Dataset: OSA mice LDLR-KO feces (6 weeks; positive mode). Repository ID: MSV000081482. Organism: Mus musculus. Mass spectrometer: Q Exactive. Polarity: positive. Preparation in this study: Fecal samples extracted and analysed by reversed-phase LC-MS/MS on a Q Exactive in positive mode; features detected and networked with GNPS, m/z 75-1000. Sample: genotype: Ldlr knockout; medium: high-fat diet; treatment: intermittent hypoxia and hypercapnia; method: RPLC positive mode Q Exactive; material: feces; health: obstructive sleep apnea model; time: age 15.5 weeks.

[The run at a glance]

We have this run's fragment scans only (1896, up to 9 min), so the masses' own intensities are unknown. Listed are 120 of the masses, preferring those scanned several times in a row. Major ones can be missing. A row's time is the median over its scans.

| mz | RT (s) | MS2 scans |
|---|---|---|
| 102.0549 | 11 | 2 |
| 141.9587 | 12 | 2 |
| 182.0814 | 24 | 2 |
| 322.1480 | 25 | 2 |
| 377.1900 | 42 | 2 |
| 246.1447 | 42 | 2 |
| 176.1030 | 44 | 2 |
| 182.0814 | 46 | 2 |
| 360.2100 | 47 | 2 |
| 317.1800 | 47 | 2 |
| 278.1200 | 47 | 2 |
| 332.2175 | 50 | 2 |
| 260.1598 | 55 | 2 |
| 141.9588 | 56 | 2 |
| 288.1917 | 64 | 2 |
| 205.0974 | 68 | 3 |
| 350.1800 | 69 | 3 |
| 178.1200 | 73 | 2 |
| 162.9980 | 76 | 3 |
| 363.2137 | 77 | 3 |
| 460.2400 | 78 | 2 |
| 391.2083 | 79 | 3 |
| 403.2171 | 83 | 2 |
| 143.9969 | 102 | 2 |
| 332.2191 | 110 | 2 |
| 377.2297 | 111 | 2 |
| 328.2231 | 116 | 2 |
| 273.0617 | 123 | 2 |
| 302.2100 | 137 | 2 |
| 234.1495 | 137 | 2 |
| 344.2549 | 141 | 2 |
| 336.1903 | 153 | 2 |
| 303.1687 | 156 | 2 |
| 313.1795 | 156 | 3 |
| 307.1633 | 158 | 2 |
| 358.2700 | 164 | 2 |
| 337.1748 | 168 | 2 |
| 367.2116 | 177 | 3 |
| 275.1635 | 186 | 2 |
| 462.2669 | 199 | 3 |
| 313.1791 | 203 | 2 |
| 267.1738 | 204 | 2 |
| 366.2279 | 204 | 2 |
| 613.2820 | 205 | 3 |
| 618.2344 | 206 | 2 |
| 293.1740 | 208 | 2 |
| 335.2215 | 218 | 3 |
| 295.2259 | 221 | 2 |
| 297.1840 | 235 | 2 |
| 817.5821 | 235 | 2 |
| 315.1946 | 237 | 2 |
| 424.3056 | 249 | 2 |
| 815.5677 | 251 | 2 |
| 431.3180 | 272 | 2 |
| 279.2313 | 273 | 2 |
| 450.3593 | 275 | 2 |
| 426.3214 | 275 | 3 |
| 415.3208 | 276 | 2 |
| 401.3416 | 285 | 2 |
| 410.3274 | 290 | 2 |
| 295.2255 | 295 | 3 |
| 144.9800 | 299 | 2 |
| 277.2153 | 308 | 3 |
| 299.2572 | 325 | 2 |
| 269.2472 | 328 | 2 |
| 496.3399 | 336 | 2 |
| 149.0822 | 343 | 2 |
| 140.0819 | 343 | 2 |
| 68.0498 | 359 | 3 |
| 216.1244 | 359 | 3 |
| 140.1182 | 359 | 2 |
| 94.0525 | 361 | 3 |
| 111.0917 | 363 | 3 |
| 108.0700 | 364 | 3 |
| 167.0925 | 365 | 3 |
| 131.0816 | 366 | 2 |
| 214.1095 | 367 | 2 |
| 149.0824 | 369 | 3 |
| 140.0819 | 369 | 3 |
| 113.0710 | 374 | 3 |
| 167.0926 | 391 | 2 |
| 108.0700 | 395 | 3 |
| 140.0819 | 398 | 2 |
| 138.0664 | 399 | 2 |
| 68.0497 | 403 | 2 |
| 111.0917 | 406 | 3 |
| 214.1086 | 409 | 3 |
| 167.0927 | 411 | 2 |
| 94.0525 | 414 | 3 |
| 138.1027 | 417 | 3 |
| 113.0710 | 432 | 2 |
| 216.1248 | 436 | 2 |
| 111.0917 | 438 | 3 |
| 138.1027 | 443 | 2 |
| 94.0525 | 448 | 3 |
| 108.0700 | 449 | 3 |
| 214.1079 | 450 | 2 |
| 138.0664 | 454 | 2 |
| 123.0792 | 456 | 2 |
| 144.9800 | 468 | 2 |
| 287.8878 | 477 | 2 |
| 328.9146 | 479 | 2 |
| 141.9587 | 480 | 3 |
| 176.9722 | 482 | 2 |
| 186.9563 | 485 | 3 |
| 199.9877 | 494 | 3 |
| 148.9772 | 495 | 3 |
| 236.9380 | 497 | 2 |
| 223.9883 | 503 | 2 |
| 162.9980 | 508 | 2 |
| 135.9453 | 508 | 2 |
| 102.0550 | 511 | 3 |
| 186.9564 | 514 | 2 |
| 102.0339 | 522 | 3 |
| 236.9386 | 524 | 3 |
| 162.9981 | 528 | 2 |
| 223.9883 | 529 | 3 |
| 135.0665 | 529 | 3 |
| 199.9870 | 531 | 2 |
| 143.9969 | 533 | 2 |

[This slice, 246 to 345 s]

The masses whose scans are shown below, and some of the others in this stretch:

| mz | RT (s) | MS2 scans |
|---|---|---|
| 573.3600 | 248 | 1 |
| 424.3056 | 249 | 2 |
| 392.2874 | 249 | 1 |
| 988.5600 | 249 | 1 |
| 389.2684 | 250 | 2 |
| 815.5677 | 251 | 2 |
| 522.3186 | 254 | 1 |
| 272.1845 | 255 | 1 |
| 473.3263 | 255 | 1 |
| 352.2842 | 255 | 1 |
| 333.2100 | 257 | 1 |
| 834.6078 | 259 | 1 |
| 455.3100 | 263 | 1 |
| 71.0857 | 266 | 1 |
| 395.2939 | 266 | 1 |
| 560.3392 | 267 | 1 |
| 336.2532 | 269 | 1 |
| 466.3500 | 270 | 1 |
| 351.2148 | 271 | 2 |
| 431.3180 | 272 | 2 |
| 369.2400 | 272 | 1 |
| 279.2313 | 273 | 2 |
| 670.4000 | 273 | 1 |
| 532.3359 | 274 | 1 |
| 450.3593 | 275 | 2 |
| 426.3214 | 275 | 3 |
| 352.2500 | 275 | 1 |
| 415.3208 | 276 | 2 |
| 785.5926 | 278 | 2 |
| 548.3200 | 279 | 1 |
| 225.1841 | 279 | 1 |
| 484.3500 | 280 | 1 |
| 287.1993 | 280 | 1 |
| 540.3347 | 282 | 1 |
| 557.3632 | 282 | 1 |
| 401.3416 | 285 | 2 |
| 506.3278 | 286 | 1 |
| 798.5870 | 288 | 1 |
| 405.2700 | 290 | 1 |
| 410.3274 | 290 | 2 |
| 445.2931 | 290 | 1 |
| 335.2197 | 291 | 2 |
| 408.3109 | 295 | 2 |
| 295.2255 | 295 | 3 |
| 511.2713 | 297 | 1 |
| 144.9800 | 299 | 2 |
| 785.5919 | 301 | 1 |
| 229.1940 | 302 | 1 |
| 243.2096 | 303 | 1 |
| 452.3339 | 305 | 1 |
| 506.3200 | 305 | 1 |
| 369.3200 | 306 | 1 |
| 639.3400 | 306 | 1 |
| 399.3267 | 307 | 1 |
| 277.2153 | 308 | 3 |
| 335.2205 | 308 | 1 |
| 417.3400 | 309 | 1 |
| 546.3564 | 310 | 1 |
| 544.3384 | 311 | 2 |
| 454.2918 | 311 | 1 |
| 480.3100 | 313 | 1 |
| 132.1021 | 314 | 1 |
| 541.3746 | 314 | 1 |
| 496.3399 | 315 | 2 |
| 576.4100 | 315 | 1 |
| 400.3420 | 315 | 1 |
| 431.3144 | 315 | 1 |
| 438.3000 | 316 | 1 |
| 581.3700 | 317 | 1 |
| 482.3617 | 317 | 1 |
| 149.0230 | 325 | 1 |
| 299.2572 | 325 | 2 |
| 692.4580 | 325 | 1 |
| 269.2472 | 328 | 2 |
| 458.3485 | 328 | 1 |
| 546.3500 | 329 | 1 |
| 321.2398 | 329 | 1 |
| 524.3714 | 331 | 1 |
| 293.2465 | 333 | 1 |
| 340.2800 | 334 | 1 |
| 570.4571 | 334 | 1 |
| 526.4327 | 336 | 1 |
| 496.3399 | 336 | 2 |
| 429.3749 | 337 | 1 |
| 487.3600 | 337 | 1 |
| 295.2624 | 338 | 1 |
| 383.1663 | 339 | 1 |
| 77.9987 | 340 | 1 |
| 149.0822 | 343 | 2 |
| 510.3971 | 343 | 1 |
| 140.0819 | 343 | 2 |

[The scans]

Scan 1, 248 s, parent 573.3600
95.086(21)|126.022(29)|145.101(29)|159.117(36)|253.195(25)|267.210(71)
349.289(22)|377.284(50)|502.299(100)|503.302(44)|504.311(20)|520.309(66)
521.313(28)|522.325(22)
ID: Ion C29H53N2O7S+, likely [M+NH4]+ of C29H49NO7S; structure open. Likely class: Steroids and steroid derivatives. A better scan would help confirm this.
Fragment ions: 95.086 C7H11+; 126.022 C2H8NO3S+; 145.101 C11H13+; 159.117 C12H15+; 253.195 C19H25+; 267.210 C20H27+; 502.299 C29H44NO4S+; 520.309 C29H46NO5S+ (2 H2O + NH3 lost)

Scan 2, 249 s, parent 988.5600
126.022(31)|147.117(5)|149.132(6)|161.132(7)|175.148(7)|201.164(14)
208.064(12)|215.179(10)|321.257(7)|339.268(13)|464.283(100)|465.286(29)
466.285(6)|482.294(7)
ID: Small ions: 161.132 C12H17+, 149.132 C11H17+. Formula: undetermined. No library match.

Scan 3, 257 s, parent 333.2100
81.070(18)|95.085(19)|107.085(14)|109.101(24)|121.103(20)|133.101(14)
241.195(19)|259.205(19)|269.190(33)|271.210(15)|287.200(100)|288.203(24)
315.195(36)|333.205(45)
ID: Small ions: 133.101 C10H13+, 109.101 C8H13+, 107.085 C8H11+, 95.085 C7H11+, 81.070 C6H9+. Formula: undetermined. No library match.

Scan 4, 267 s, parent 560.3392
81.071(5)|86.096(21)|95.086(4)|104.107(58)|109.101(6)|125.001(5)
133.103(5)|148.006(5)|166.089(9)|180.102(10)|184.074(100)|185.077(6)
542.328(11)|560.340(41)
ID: Losses from the precursor: H2O to 542.328. Small ions: 109.101 C8H13+, 104.107 C5H14NO+, 86.096 C5H12N+. Formula: undetermined. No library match.

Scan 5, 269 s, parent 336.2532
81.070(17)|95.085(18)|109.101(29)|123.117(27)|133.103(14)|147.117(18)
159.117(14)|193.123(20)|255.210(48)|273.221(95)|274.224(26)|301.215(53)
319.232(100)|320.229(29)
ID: Ion C20H34NO3+, likely [M+NH4]+ of C20H30O3; structure open. Likely class: Prenol lipids.
Chance of each structure for C20H30O3 [M+NH4]+: 45% Isosteviol, CC12CCC3C(CCC4C(C)(C(=O)O)CCCC34C)(CC1=O)C2; 5% CC(C)C1=CC2(O)CCC3C(C)(C)CCCC34C(=O)OC24CC1; 50% none of these
Fragment ions: 81.070 C6H9+; 95.085 C7H11+; 109.101 C8H13+; 123.117 C9H15+; 147.117 C11H15+; 159.117 C12H15+; 193.123 C12H17O2+; 255.210 C19H27+; 273.221 C19H29O+ (CH5NO2 lost); 301.215 C20H29O2+ (H2O + NH3 lost)

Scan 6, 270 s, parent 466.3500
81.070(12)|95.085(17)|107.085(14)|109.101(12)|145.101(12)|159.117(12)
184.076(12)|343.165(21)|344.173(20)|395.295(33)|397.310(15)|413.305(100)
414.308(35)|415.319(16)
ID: Ion C27H48NO5+, likely [M+NH4]+ of C27H44O5; structure open. Likely class: Steroids and steroid derivatives.
Chance of each structure for C27H44O5 [M+NH4]+: 21% 7beta,12alpha-Dihydroxy-3-oxo-5beta-cholestan-26-oic acid, CC(CCCC(C)C1CCC2C3C(O)CC4CC(=O)CCC4(C)C3CC(O)C12C)C(=O)O; 4% CC(CCC(O)C(C)C(=O)O)C1CCC2C3C(O)C=C4CC(O)CCC4(C)C3CCC12C; 4% C=CCC1C(O)C2C(CC(O)C3(C)C(C(C)CCC(=O)O)CCC23)C2(C)CCC(O)CC12; 71% none of these
Fragment ions: 81.070 C6H9+; 95.085 C7H11+; 107.085 C8H11+; 109.101 C8H13+; 145.101 C11H13+; 159.117 C12H15+; 184.076 C12H10NO+; 395.295 C27H39O2+; 413.305 C27H41O3+ (2 H2O + NH3 lost)

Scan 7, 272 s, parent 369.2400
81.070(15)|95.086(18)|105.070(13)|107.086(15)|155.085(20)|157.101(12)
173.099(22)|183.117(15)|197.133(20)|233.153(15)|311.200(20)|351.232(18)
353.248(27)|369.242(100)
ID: The ion is C24H33O3+. Likely class: Steroids and steroid derivatives.
Chance of each structure: 23% 12alpha-hydroxy-3-oxochola-4,6-dien-24-oate, CC(CCC(=O)O)C1CCC2C3C=CC4=CC(=O)CCC4(C)C3CC(O)C12C as [M+H-H2O]+; 4% CC1C2C3C=CC4=CC(=O)CCC4(C)C3CCC2(C)C2(CCC(=O)O2)C1C as [M+H]+; 4% CC(C=CC(=O)O)C1CCC2C3C=CC4=CC(=O)CCC4(C)C3CCC12C as [M+H]+; 3% CC(CCC(=O)O)C1CCC2C3C(=O)C=C4C=C(O)CCC4(C)C3CCC12C as [M+H-H2O]+; 66% none of these
Fragment ions: 81.070 C6H9+; 95.086 C7H11+; 105.070 C8H9+; 107.086 C8H11+; 155.085 C12H11+; 157.101 C12H13+; 183.117 C14H15+; 197.133 C15H17+; 233.153 C15H21O2+; 311.200 C21H27O2+ (C3H6O lost); 351.232 C24H31O2+ (H2O lost); 369.242 C24H33O3+ precursor

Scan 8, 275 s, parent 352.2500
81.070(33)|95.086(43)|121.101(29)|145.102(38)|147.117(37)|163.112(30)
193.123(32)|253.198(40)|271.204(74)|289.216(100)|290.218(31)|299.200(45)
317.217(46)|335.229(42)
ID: Best ion formula, uncertain: C20H34NO4+.
Fragment ions: 81.070 C6H9+; 95.086 C7H11+; 121.101 C9H13+; 145.102 C11H13+; 147.117 C11H15+; 163.112 C11H15O+; 193.123 C12H17O2+; 271.204 C19H27O+; 289.216 C19H29O2+ (CH5NO2 lost); 299.200 C20H27O2+ (2 H2O + NH3 lost)

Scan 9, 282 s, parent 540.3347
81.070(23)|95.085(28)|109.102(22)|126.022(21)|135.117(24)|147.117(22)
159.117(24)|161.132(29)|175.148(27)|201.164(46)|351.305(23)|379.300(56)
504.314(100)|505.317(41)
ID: The ion is C29H50NO6S+. Likely class: Steroids and steroid derivatives. A better scan would help confirm this.
Fragment ions: 81.070 C6H9+; 95.085 C7H11+; 126.022 C2H8NO3S+; 135.117 C10H15+; 147.117 C11H15+; 159.117 C12H15+; 161.132 C12H17+; 175.148 C13H19+; 201.164 C15H21+; 351.305 C26H39+; 379.300 C27H39O+; 504.314 C29H46NO4S+ (2 H2O lost)

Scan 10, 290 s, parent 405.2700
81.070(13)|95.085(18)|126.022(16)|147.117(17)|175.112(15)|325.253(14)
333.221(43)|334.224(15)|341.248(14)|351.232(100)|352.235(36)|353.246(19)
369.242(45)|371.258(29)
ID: Small ions: 147.117 C11H15+, 95.085 C7H11+, 81.070 C6H9+. Formula: undetermined. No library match.

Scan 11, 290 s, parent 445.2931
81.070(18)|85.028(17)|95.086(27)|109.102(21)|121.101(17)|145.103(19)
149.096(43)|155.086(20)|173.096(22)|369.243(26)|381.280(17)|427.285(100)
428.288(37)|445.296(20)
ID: Losses from the precursor: H2O to 427.285, CH2O2 + H2O to 381.280. Small ions: 155.086 C12H11+, 121.101 C9H13+, 109.102 C8H13+, 95.086 C7H11+, 85.028 C4H5O2+, 81.070 C6H9+. Formula: undetermined. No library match.

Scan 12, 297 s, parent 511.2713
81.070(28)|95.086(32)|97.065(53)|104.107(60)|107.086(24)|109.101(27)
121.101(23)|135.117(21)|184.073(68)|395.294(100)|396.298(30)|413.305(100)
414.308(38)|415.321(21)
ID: Small ions: 135.117 C10H15+, 121.101 C9H13+, 109.101 C8H13+, 107.086 C8H11+, 104.107 C5H14NO+, 95.086 C7H11+, 81.070 C6H9+. Formula: undetermined. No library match.

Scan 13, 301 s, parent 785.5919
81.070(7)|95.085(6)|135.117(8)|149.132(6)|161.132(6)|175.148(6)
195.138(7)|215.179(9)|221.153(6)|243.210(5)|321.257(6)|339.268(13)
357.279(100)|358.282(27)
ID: The ion is C48H81O8+. A better scan would help confirm this.
Chance of each structure for C24H40O4 [2M+H]+: 23% ChenoDeoxyCholic acid, CC(CCC(=O)O)C1CCC2C3C(O)CC4CC(O)CCC4(C)C3CCC12C; 17% Deoxycholic acid, CC(CCC(=O)O)C1CCC2C3CCC4CC(O)CCC4(C)C3CC(O)C12C; 10% Hyodeoxycholic acid, CC(CCC(=O)O)C1CCC2C3CC(O)C4CC(O)CCC4(C)C3CCC12C; 7% CC(CCC(=O)O)C1CCC2C3CCC4CC(O)CCC4(C)C3C(O)CC12C; 7% 1beta,3alpha-Dihydroxy-5beta-cholan-24-oic Acid, CC(CCC(=O)O)C1CCC2C3CCC4CC(O)CC(O)C4(C)C3CCC12C; 36% none of these
Fragment ions: 81.070 C6H9+; 95.085 C7H11+; 135.117 C10H15+; 149.132 C11H17+; 161.132 C12H17+; 175.148 C13H19+; 195.138 C12H19O2+; 215.179 C16H23+; 221.153 C14H21O2+; 243.210 C18H27+; 321.257 C24H33+; 339.268 C24H35O+; 357.279 C24H37O2+

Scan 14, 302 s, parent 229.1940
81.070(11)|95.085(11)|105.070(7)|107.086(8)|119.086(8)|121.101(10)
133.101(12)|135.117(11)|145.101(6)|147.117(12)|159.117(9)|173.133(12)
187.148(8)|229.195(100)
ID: Losses from the precursor: C3H6 to 187.148, C4H8 to 173.133. Small ions: 173.133 C13H17+, 159.117 C12H15+, 147.117 C11H15+, 145.101 C11H13+, 135.117 C10H15+, 133.101 C10H13+, 121.101 C9H13+, 119.086 C9H11+, 107.086 C8H11+, 105.070 C8H9+, 95.085 C7H11+, 81.070 C6H9+. Formula: undetermined. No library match.

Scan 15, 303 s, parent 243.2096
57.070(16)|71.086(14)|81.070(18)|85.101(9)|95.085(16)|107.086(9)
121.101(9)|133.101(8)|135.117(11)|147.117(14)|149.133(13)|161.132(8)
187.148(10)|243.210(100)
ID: Losses from the precursor: C4H8 to 187.148. Small ions: 161.132 C12H17+, 149.133 C11H17+, 147.117 C11H15+, 135.117 C10H15+, 133.101 C10H13+, 121.101 C9H13+, 107.086 C8H11+, 95.085 C7H11+, 85.101 C6H13+, 81.070 C6H9+, 71.086 C5H11+, 57.070 C4H9+. Formula: undetermined. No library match.

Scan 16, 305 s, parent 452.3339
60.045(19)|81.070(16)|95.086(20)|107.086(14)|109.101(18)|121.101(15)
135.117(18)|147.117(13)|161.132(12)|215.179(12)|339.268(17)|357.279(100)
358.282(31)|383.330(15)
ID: [M+NH4]+ of C26H42O5; a weak lead is CC(=O)OC1CC2CC(O)CCC2(C)C2CCC3(C)C(C(C)CCC(=O)O)CCC3C12 or something close to it. Likely class: Steroids and steroid derivatives.
Chance of each structure for C26H42O5 [M+NH4]+: 9% CC(=O)OC1CC2CC(O)CCC2(C)C2CCC3(C)C(C(C)CCC(=O)O)CCC3C12; 5% CC(=O)OC1CCC2(C)C3CCC4(C)C(C(C)CCC(=O)O)CCC4C3CCC2(O)C1; 4% CC(=O)OC1CCC2(C)C(C1)CC(O)C1C2CCC2(C)C(C(C)CCC(=O)O)CCC12; 3% CC(=O)OC1CCC2(C)C(C1)C(O)CC1C3CCC(C(C)CCC(=O)O)C3(C)CCC12 (in silico); 79% none of these
Fragment ions: 81.070 C6H9+; 95.086 C7H11+; 107.086 C8H11+; 109.101 C8H13+; 121.101 C9H13+; 135.117 C10H15+; 147.117 C11H15+; 161.132 C12H17+; 215.179 C16H23+; 339.268 C24H35O+; 357.279 C24H37O2+

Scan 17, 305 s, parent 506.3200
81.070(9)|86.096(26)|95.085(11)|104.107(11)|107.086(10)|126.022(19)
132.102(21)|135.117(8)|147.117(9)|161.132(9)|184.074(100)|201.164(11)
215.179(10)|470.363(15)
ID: Small ions: 161.132 C12H17+, 147.117 C11H15+, 135.117 C10H15+, 107.086 C8H11+, 104.107 C5H14NO+, 95.085 C7H11+, 86.096 C5H12N+, 81.070 C6H9+. Candidate ion formulas, none certain: C25H49NO7P+, score 0.09. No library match.

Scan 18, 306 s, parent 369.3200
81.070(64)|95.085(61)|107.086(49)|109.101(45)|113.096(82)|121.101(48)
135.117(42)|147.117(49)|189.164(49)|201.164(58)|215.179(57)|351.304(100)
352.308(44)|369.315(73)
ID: Small ions: 147.117 C11H15+, 135.117 C10H15+, 121.101 C9H13+, 109.101 C8H13+, 107.086 C8H11+, 95.085 C7H11+, 81.070 C6H9+. Formula: undetermined. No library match.

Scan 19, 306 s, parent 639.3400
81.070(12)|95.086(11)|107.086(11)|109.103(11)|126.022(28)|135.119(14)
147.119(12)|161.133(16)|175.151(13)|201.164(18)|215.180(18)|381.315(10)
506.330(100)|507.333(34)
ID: Ion C29H55N2O9S2+, likely [M+NH4]+ of C29H51NO9S2; structure open.
Fragment ions: 81.070 C6H9+; 95.086 C7H11+; 107.086 C8H11+; 126.022 C2H8NO3S+; 161.133 C12H17+; 175.151 C10H23S+; 201.164 C15H21+; 215.180 C16H23+; 381.315 C27H41O+

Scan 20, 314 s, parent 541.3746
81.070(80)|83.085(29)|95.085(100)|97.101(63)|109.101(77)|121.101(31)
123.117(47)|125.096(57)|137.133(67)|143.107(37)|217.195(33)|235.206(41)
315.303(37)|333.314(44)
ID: Small ions: 137.133 C10H17+, 123.117 C9H15+, 121.101 C9H13+, 109.101 C8H13+, 97.101 C7H13+, 95.085 C7H11+, 83.085 C6H11+, 81.070 C6H9+. Formula: undetermined. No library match.

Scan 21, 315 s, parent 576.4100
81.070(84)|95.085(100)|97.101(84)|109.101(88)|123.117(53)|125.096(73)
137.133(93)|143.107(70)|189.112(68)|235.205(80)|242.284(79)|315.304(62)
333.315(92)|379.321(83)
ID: Best ion formula, uncertain: C30H58NO9+.
Fragment ions: 81.070 C6H9+; 95.085 C7H11+; 97.101 C7H13+; 109.101 C8H13+; 123.117 C9H15+; 125.096 C8H13O+; 137.133 C10H17+; 143.107 C8H15O2+; 189.112 C9H17O4+; 235.205 C16H27O+; 242.284 C16H36N+; 315.304 C23H39+; 333.315 C23H41O+; 379.321 C24H43O3+

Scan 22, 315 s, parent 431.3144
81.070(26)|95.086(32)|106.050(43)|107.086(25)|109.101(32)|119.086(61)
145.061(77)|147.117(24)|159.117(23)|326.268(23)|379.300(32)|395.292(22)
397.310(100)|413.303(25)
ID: Ion C22H43N2O6+, likely [M+H]+ of C22H42N2O6; structure open. Likely class: Carboxylic acids and derivatives.
Chance of each structure for C22H42N2O6 [M+H]+: 17% N-3-hydroxy-13-methyl-hexadecanoyl glycyl-serine, CC(C)CCCCCCCCCCCC(O)CC(=O)NCC(=O)NC(CO)C(=O)O; 3% CCCCCCCCCCCCCCC(O)CC(=O)NCC(=O)NC(CO)C(=O)O (in silico); 80% none of these
Fragment ions: 81.070 C6H9+; 95.086 C7H11+; 106.050 C3H8NO3+; 107.086 C8H11+; 109.101 C8H13+; 119.086 C9H11+; 145.061 C5H9N2O3+; 147.117 C11H15+; 159.117 C12H15+; 326.268 C19H36NO3+; 395.292 C22H39N2O4+ (2 H2O lost); 413.303 C22H41N2O5+ (H2O lost)

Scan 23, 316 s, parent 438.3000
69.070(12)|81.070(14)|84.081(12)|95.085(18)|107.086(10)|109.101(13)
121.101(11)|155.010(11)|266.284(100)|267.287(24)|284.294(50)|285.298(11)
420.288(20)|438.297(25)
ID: Probably LPE O-16:1, C21H44NO6P, as [M+H]+.
Fragment ions: 69.070 C5H9+; 81.070 C6H9+; 84.081 C5H10N+; 95.085 C7H11+; 107.086 C8H11+; 109.101 C8H13+; 121.101 C9H13+; 155.010 C3H8O5P+; 266.284 C18H36N+; 284.294 C18H38NO+; 420.288 C21H43NO5P+ (H2O lost); 438.297 C21H45NO6P+ precursor

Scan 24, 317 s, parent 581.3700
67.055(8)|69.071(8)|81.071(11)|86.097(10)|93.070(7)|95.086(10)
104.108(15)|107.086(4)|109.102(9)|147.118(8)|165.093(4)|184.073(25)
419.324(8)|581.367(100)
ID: Small ions: 109.102 C8H13+, 107.086 C8H11+, 104.108 C5H14NO+, 95.086 C7H11+, 93.070 C7H9+, 86.097 C5H12N+, 81.071 C6H9+, 69.071 C5H9+, 67.055 C5H7+. Formula: undetermined. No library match.

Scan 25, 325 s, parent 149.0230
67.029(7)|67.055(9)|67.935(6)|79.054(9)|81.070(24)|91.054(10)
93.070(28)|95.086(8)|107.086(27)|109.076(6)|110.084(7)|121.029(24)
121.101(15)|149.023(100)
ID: Best ion formula, uncertain: C8H5O3+. A better scan would help confirm this.

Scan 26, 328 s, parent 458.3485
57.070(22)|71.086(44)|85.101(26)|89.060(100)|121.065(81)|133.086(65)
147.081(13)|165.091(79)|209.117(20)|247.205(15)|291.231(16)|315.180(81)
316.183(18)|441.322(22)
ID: Ion C25H48NO6+, likely [M+NH4]+ of C25H44O6; structure open. Likely class: Benzene and substituted derivatives.
Chance of each structure for C25H44O6 [M+NH4]+: 28% CCCCCCC(C)(C)c1ccc(OCCOCCOCCOCCOCCO)cc1; 14% CCCCCCCCCc1ccc(OCCOCCOCCOCCOCCO)cc1; 58% none of these
Fragment ions: 57.070 C4H9+; 71.086 C5H11+; 85.101 C6H13+; 121.065 C8H9O+; 147.081 C10H11O+; 165.091 C10H13O2+; 209.117 C12H17O3+; 247.205 C17H27O+; 315.180 C16H27O6+; 441.322 C25H45O6+ (NH3 lost)

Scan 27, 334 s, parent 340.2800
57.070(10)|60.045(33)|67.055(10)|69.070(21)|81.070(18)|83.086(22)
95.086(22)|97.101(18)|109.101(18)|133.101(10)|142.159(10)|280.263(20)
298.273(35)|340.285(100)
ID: Small ions: 142.159 C9H20N+, 133.101 C10H13+, 109.101 C8H13+, 97.101 C7H13+, 95.086 C7H11+, 83.086 C6H11+, 81.070 C6H9+, 69.070 C5H9+, 67.055 C5H7+, 60.045 C2H6NO+, 57.070 C4H9+. Formula: undetermined. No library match.

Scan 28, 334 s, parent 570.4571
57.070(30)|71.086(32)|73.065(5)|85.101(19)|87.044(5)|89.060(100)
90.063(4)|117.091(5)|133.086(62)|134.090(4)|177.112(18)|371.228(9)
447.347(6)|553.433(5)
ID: [M+NH4]+ of C29H60O9; a weak lead is CCCCCCCCCCCCCOCCOCCOCCOCCOCCOCCOCCOCCO or something close to it. Likely class: Organooxygen compounds.
Chance of each structure for C29H60O9 [M+NH4]+: 41% CCCCCCCCCCCCCOCCOCCOCCOCCOCCOCCOCCOCCO; 10% CC(C)CCCCCCCCCCOCCOCCOCCOCCOCCOCCOCCOCCO; 49% none of these
Fragment ions: 57.070 C4H9+; 71.086 C5H11+; 73.065 C4H9O+; 85.101 C6H13+; 87.044 C4H7O2+; 89.060 C4H9O2+; 117.091 C6H13O2+; 133.086 C6H13O3+; 177.112 C8H17O4+; 371.228 C16H35O9+; 553.433 C29H61O9+ (NH3 lost)

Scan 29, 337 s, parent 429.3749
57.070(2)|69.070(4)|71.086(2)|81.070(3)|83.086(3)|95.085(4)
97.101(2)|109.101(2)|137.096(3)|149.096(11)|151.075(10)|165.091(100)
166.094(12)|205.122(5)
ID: Ion C29H49O2+, likely [M+H]+ of C29H48O2; structure open. Likely class: Prenol lipids.
Chance of each structure for C29H48O2 [M+H]+: 29% Cc1c(C)c2c(c(C)c1O)CCC(C)(C=CCC(C)CCCC(C)CCCC(C)C)O2; 3% CCCCCCCCCCCCCC=CCC1(C)CCc2c(C)c(O)c(C)c(C)c2O1; 3% C=C(C)C(CCC(C)CCCC(C)C)CCC1(C)CCc2c(C)c(O)c(C)c(C)c2O1; 65% none of these
Fragment ions: 149.096 C10H13O+; 151.075 C9H11O2+; 165.091 C10H13O2+; 205.122 C13H17O2+

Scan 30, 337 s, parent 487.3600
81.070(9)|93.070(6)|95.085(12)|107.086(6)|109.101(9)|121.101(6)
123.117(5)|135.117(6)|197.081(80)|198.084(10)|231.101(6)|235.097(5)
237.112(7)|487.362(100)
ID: Best ion formula, uncertain: C25H52NaO7+. This ion alone may not settle the call.

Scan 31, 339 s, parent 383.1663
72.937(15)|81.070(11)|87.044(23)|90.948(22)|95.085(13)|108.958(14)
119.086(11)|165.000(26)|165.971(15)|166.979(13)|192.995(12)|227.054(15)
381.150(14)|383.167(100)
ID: Probably not a sample metabolite as such: iron adduct ion, FeC14H35N2O4S+.

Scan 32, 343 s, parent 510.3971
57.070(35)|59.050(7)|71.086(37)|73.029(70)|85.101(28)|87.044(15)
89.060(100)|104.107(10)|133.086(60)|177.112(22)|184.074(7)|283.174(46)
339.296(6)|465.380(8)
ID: Ion C26H56NO8+, likely [M+NH4]+ of C26H52O8; structure open.
Fragment ions: 57.070 C4H9+; 59.050 C3H7O+; 71.086 C5H11+; 73.029 C3H5O2+; 85.101 C6H13+; 87.044 C4H7O2+; 89.060 C4H9O2+; 133.086 C6H13O3+; 177.112 C8H17O4+; 283.174 C12H27O7+; 465.380 C25H53O7+ (CH3NO lost)

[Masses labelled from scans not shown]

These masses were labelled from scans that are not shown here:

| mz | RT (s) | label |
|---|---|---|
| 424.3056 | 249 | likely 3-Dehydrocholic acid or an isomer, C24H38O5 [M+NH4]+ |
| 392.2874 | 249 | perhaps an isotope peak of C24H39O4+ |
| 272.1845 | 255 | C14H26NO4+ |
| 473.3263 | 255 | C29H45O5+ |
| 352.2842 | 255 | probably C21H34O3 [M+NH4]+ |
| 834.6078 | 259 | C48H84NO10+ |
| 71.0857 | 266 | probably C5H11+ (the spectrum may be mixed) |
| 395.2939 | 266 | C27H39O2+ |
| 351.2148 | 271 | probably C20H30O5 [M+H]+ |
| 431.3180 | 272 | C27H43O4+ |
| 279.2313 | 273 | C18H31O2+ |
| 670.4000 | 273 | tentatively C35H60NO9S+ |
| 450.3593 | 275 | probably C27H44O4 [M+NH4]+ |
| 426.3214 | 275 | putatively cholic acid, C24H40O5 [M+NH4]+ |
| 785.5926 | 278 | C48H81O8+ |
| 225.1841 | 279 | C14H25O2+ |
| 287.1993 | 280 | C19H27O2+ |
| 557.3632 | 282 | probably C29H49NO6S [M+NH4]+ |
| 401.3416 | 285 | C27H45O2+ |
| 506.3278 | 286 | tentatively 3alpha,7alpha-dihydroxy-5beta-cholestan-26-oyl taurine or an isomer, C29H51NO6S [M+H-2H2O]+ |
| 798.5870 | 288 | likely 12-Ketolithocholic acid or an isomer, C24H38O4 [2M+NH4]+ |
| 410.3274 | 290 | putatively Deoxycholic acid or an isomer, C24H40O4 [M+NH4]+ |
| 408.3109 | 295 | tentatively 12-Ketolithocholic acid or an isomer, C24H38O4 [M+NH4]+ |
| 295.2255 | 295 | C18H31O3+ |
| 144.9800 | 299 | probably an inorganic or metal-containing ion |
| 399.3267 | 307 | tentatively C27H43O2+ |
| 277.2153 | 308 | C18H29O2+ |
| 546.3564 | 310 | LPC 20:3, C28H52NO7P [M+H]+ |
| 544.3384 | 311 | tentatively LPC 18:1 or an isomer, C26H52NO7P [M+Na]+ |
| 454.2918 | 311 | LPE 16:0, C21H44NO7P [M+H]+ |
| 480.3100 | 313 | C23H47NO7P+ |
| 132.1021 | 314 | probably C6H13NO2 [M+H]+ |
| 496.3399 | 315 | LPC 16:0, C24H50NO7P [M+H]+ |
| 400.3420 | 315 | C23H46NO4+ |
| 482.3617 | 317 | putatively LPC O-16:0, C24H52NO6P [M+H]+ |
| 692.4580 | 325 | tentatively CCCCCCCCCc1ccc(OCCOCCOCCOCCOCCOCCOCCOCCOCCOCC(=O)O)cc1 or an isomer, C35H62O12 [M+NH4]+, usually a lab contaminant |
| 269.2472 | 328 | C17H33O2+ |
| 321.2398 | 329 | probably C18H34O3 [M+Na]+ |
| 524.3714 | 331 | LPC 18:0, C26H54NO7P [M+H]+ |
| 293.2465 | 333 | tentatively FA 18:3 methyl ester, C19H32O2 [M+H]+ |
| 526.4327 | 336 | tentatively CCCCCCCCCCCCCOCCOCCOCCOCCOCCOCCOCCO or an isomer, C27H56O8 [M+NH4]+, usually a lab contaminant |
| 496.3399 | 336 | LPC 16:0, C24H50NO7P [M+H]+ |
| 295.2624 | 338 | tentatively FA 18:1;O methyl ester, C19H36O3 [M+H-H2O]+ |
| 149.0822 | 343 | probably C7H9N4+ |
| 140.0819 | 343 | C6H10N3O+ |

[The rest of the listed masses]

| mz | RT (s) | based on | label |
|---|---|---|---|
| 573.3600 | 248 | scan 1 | probably C29H49NO7S [M+NH4]+ |
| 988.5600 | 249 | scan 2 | unknown |
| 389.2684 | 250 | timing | probably [M+H-H2O]+ of the molecule that gives 424.3056 (likely 3-Dehydrocholic acid or an isomer) |
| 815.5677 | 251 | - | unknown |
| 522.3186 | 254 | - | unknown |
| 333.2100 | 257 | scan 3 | unknown |
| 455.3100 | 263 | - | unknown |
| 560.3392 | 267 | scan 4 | unknown |
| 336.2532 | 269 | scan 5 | probably C20H30O3 [M+NH4]+ |
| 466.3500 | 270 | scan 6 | probably C27H44O5 [M+NH4]+ |
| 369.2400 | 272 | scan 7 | C24H33O3+ |
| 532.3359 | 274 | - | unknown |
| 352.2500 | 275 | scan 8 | tentatively C20H34NO4+ |
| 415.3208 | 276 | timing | probably [M+H-H2O]+ of the molecule that gives 450.3593 (C27H44O4) |
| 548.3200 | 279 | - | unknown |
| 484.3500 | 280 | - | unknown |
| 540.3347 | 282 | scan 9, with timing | probably [M+H]+ of the molecule that gives 557.3632 (C29H49NO6S) |
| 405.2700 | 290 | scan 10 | unknown |
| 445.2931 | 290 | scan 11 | unknown |
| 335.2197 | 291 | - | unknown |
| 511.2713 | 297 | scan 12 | unknown |
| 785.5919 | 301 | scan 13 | probably C48H81O8+ |
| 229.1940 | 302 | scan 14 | unknown |
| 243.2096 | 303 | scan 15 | unknown |
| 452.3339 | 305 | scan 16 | tentatively CC(=O)OC1CC2CC(O)CCC2(C)C2CCC3(C)C(C(C)CCC(=O)O)CCC3C12 or an isomer, C26H42O5 [M+NH4]+ |
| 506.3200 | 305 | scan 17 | unknown |
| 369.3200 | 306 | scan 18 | unknown |
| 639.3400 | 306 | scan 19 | probably C29H51NO9S2 [M+NH4]+ |
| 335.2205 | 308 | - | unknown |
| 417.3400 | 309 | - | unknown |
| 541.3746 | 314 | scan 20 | unknown |
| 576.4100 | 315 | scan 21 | tentatively C30H58NO9+ |
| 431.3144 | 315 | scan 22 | probably C22H42N2O6 [M+H]+ |
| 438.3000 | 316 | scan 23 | likely LPE O-16:1, C21H44NO6P [M+H]+ |
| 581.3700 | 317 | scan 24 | unknown |
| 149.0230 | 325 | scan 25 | tentatively C8H5O3+ |
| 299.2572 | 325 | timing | probably [M+H]+ of the molecule that gives 321.2398 (C18H34O3) |
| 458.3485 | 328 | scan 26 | probably C25H44O6 [M+NH4]+ |
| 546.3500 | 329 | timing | probably [M+Na]+ of the molecule that gives 524.3714 (LPC 18:0) |
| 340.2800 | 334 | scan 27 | unknown |
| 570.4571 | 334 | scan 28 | tentatively CCCCCCCCCCCCCOCCOCCOCCOCCOCCOCCOCCOCCO or an isomer, C29H60O9 [M+NH4]+, usually a lab contaminant |
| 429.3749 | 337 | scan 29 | probably C29H48O2 [M+H]+ |
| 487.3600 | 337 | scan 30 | tentatively C25H52NaO7+ |
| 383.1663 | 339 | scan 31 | probably an iron adduct ion |
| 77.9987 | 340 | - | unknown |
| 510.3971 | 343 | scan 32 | probably C26H52O8 [M+NH4]+ |

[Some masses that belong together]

- At 249 s, 2 masses probably come from one molecule, likely 3-Dehydrocholic acid or an isomer (C24H38O5): 424.3056 [M+NH4]+ and 389.2684 [M+H-H2O]+.
- At 275 s, 2 masses probably come from one molecule, C27H44O4: 450.3593 [M+NH4]+ and 415.3208 [M+H-H2O]+.
- At 282 s, 2 masses probably come from one molecule, C29H49NO6S: 557.3632 [M+NH4]+ and 540.3347 [M+H]+.
- At 329 s, 2 masses probably come from one molecule, C18H34O3: 321.2398 [M+Na]+ and 299.2572 [M+H]+.
- At 331 s, 2 masses probably come from one molecule, LPC 18:0 (C26H54NO7P): 524.3714 [M+H]+ and 546.3500 [M+Na]+.